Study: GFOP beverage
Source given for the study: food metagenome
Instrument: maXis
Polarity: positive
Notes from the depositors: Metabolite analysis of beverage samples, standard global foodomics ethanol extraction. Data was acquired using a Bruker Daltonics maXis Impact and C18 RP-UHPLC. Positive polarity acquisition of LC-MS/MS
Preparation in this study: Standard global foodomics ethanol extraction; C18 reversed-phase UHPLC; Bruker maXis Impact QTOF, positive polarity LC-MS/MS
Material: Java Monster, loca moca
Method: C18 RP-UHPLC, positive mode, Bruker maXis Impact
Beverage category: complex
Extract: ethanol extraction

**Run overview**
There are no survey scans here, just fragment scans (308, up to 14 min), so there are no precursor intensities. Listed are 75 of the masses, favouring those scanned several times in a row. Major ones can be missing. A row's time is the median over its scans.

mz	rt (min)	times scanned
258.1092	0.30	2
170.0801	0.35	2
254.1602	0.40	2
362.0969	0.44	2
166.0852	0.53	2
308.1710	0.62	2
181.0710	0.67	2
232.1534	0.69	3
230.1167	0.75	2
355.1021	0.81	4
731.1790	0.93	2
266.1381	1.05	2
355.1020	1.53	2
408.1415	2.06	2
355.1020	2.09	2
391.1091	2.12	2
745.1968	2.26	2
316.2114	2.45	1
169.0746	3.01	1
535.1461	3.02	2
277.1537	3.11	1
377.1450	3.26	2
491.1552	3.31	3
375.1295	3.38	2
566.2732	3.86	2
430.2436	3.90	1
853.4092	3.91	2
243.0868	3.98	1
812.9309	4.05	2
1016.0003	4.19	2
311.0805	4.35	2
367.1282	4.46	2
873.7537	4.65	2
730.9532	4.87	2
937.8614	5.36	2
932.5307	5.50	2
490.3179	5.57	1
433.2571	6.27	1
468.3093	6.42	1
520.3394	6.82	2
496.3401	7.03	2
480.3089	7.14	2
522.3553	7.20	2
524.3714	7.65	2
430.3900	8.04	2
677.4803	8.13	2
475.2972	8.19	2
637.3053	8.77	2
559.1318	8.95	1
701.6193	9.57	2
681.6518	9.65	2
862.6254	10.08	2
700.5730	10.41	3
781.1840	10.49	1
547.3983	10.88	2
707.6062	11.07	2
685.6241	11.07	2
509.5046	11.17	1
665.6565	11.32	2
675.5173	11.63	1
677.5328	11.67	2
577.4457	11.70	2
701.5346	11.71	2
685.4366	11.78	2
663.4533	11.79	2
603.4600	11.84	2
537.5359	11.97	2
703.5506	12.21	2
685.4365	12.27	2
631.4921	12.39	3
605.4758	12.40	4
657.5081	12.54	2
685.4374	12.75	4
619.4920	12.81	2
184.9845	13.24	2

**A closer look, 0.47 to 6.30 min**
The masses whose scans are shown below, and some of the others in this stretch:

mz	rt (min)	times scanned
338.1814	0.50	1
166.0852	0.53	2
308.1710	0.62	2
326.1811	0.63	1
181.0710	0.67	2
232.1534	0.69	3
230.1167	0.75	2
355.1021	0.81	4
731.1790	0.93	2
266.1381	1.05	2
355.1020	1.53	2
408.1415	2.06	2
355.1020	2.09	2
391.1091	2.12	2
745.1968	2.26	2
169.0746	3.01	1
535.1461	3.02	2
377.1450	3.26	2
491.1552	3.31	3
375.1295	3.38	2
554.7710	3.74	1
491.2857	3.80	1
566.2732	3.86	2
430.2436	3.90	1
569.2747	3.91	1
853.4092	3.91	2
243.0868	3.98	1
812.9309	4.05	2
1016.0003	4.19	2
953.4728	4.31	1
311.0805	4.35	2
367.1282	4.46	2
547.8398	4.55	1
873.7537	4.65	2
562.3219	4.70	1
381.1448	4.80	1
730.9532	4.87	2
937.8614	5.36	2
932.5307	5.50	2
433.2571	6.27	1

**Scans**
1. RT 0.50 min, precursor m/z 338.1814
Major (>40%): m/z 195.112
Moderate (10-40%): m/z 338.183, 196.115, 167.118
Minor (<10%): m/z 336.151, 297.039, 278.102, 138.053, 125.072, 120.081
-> Tentative composition C15H24N5O4+.
Peak formulas, by exact mass:
  m/z 338.183 C15H24N5O4+ (precursor)
  m/z 195.112 C10H15N2O2+
  m/z 167.118 C9H15N2O+
  m/z 120.081 C8H10N+

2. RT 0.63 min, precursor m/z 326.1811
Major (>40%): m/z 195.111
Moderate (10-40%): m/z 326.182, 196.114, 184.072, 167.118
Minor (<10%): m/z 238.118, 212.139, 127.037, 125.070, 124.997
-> Tentative composition C14H24N5O4+.
Peak formulas, by exact mass:
  m/z 238.118 C11H16N3O3+ (loss of C3H8N2O)
  m/z 212.139 C10H18N3O2+
  m/z 195.111 C10H15N2O2+
  m/z 167.118 C9H15N2O+
  m/z 125.070 C6H9N2O+
  m/z 124.997 C4HN2O3+

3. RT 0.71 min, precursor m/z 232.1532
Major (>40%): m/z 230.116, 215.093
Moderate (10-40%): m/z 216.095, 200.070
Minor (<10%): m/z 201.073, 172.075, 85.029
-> Composition C11H22NO4+; not identified further. This scan alone may not settle the call. Much of the strong signal is not assigned to this ion.

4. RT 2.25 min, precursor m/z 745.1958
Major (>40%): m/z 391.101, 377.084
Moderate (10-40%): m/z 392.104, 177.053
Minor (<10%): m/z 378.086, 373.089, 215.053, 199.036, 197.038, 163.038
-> Likely formula C33H38O18 ([M+Na]+, ion C33H38NaO18+). Likely class: Organooxygen compounds.
Peak formulas, by exact mass:
  m/z 199.036 C10H8NaO3+
  m/z 163.038 C9H7O3+

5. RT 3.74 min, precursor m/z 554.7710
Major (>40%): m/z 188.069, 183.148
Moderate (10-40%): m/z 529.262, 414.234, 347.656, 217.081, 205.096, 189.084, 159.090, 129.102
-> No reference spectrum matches. No formula scored well.

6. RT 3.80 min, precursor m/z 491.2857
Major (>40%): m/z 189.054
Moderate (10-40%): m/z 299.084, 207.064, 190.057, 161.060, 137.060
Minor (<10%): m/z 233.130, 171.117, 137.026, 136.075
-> Likely formula C25H38N4O6 ([M+H]+, ion C25H39N4O6+). Likely class: Polypeptides. This scan alone may not settle the call.
Peak formulas, by exact mass:
  m/z 233.130 C18H17+
  m/z 189.054 C11H9O3+
  m/z 171.117 C13H15+
  m/z 161.060 C10H9O2+
  m/z 137.060 C8H9O2+
  m/z 136.075 C8H10NO+
Structure candidates for C25H38N4O6 [M+H]+, most likely first:
  CCC(C)C(N)C(=O)N1CCCC1C(=O)NC(Cc1ccc(O)cc1)C(=O)NC(C(=O)O)C(C)C (in silico) (0.10)
  CC(C)CC(N)C(=O)N1CCCC1C(=O)NC(Cc1ccc(O)cc1)C(=O)NC(C(=O)O)C(C)C (in silico) (0.08)
  something else (0.82)

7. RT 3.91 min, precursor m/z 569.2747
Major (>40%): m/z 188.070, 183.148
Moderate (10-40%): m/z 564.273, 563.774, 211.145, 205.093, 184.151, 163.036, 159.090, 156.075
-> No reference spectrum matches. No formula scored well.

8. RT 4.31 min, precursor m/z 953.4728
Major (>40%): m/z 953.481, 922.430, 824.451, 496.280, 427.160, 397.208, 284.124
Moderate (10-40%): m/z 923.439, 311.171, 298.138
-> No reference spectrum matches. No formula scored well. Neutral losses: CH5N to 922.430.

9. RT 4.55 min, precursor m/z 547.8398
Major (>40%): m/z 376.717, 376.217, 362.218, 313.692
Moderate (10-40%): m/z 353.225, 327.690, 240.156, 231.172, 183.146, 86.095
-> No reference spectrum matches. No formula scored well. Low-mass fragments fit 86.095 C5H12N+. Commonly read as 86.095 (leucine or isoleucine immonium), though other structures fit.

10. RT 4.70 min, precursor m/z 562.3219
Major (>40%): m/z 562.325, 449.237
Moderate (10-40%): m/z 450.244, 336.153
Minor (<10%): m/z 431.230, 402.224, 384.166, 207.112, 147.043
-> Likely formula C26H45N5O7 ([M+Na]+, ion C26H45N5NaO7+). Likely class: Polypeptides. Another ion of the same compound would help confirm this.
Peak formulas, by exact mass:
  m/z 562.325 C26H45N5NaO7+ (precursor)
  m/z 147.043 C9H7O2+

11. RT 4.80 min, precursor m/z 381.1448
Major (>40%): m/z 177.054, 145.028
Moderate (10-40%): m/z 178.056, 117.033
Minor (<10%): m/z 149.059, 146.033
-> Likely COc1cc(C=CC(=O)NC(Cc2c[nH]c3ccccc23)C(=O)O)ccc1O or a close isomer (C21H20N2O5, [M+H]+).
Peak formulas, by exact mass:
  m/z 177.054 C10H9O3+
  m/z 149.059 C9H9O2+
  m/z 145.028 C9H5O2+
  m/z 117.033 C8H5O+
Structure candidates for C21H20N2O5 [M+H]+, most likely first:
  COc1cc(C=CC(=O)NC(Cc2c[nH]c3ccccc23)C(=O)O)ccc1O (0.49)
  COc1cc(C=CC(=O)OC(=O)C(N)Cc2c[nH]c3ccccc23)ccc1O (in silico) (0.04)
  something else (0.47)

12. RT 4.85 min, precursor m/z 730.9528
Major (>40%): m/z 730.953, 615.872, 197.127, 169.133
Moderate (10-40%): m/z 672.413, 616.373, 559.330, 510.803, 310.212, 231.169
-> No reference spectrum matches. No formula scored well.

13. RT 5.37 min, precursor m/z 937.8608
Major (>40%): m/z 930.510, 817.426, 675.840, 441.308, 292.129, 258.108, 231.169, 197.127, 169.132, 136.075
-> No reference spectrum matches. No formula scored well.

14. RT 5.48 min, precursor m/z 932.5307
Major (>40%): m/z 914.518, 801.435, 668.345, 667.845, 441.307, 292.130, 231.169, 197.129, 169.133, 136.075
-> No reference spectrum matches. No formula scored well. Neutral losses: H2O to 914.518.

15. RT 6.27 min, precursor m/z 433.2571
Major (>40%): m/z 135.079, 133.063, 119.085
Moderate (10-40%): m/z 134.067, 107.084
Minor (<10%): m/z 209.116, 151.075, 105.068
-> Tentative composition C25H37O6+.
Peak formulas, by exact mass:
  m/z 209.116 C12H17O3+
  m/z 151.075 C9H11O2+
  m/z 135.079 C9H11O+
  m/z 133.063 C9H9O+
  m/z 119.085 C9H11+
  m/z 107.084 C8H11+
  m/z 105.068 C8H9+
Structure candidates for C25H36O6 [M+H]+, most likely first:
  CC=C(C)C(=O)OC1CC2(C)C3C(=CCC2C(C)(C)C1OC(=O)C(C)=CC)COC3O (0.10)
  something else (0.90)

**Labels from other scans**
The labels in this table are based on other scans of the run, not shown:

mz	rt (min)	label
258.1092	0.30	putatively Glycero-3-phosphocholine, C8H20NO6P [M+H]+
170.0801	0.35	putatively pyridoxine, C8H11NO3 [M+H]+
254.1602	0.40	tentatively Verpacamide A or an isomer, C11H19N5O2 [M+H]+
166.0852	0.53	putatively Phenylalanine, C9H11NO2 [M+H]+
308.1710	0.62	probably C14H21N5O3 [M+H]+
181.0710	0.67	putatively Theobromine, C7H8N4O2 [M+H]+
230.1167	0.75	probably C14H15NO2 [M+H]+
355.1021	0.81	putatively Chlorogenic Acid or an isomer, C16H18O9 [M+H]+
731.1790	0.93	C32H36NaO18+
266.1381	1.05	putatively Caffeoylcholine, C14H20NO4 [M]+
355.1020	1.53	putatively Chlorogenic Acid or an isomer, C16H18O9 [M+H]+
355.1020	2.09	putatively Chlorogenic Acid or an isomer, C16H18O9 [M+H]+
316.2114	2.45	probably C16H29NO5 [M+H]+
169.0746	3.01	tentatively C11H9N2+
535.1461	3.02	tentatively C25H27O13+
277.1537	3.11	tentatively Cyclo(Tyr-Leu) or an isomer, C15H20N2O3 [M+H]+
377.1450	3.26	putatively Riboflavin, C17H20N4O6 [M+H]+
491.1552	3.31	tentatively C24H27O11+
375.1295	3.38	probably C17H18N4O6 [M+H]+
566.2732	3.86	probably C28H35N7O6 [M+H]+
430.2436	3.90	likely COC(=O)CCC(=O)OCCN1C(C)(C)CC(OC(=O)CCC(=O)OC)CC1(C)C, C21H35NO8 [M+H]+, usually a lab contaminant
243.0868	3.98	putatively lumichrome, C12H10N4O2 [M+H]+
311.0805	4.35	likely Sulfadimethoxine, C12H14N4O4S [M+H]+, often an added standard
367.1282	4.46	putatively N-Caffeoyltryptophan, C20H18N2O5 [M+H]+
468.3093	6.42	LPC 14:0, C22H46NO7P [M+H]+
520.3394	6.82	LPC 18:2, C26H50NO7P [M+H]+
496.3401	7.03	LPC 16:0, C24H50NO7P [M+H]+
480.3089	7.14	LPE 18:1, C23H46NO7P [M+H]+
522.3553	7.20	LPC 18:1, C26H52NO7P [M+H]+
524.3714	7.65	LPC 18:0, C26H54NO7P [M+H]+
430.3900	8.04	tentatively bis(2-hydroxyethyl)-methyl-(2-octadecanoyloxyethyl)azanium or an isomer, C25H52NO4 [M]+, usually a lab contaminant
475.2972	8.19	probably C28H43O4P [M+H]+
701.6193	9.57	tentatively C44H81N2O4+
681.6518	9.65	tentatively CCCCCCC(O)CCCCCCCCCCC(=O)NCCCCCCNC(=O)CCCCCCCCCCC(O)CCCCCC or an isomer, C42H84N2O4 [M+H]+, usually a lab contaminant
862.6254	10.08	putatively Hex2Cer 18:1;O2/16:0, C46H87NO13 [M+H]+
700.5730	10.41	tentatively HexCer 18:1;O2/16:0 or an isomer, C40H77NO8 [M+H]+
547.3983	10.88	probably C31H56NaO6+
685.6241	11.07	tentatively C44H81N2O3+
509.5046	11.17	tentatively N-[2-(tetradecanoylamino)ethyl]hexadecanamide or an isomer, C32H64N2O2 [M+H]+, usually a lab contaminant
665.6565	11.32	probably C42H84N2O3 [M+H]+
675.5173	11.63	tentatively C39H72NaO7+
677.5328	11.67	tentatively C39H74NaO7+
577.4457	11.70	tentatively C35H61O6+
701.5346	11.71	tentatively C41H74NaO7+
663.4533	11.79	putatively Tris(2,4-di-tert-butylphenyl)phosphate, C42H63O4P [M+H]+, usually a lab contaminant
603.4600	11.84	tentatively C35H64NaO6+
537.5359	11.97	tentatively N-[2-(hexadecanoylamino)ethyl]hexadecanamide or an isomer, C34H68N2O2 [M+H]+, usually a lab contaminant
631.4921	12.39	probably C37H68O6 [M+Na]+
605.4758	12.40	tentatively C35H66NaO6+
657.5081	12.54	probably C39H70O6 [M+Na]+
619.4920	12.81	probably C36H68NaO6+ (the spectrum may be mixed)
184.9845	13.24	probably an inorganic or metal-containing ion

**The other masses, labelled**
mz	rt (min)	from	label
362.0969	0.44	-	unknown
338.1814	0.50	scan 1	tentatively C15H24N5O4+
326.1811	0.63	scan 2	tentatively C14H24N5O4+
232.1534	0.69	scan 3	probably C11H22NO4+ (the spectrum may be mixed)
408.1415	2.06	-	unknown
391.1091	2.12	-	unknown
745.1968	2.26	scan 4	probably C33H38O18 [M+Na]+
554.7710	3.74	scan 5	unknown
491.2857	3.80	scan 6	probably C25H38N4O6 [M+H]+
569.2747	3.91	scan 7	unknown
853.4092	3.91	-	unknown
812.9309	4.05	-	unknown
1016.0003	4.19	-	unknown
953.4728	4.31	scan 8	unknown
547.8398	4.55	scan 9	unknown
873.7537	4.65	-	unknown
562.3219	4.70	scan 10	probably C26H45N5O7 [M+Na]+
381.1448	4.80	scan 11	likely COc1cc(C=CC(=O)NC(Cc2c[nH]c3ccccc23)C(=O)O)ccc1O or an isomer, C21H20N2O5 [M+H]+
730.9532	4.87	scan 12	unknown
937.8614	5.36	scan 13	unknown
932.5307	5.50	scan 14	unknown
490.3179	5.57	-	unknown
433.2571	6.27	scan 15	tentatively C25H37O6+
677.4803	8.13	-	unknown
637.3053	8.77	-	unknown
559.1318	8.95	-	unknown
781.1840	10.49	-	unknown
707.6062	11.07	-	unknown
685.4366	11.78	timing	probably [M+Na]+ of the molecule that gives 663.4533 (putatively Tris(2,4-di-tert-butylphenyl)phosphate), usually a lab contaminant
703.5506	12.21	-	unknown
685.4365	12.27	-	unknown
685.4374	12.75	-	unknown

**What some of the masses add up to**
- At 11.79 min, 2 masses probably come from one molecule, putatively Tris(2,4-di-tert-butylphenyl)phosphate (C42H63O4P), usually a lab contaminant: 663.4533 [M+H]+ and 685.4366 [M+Na]+.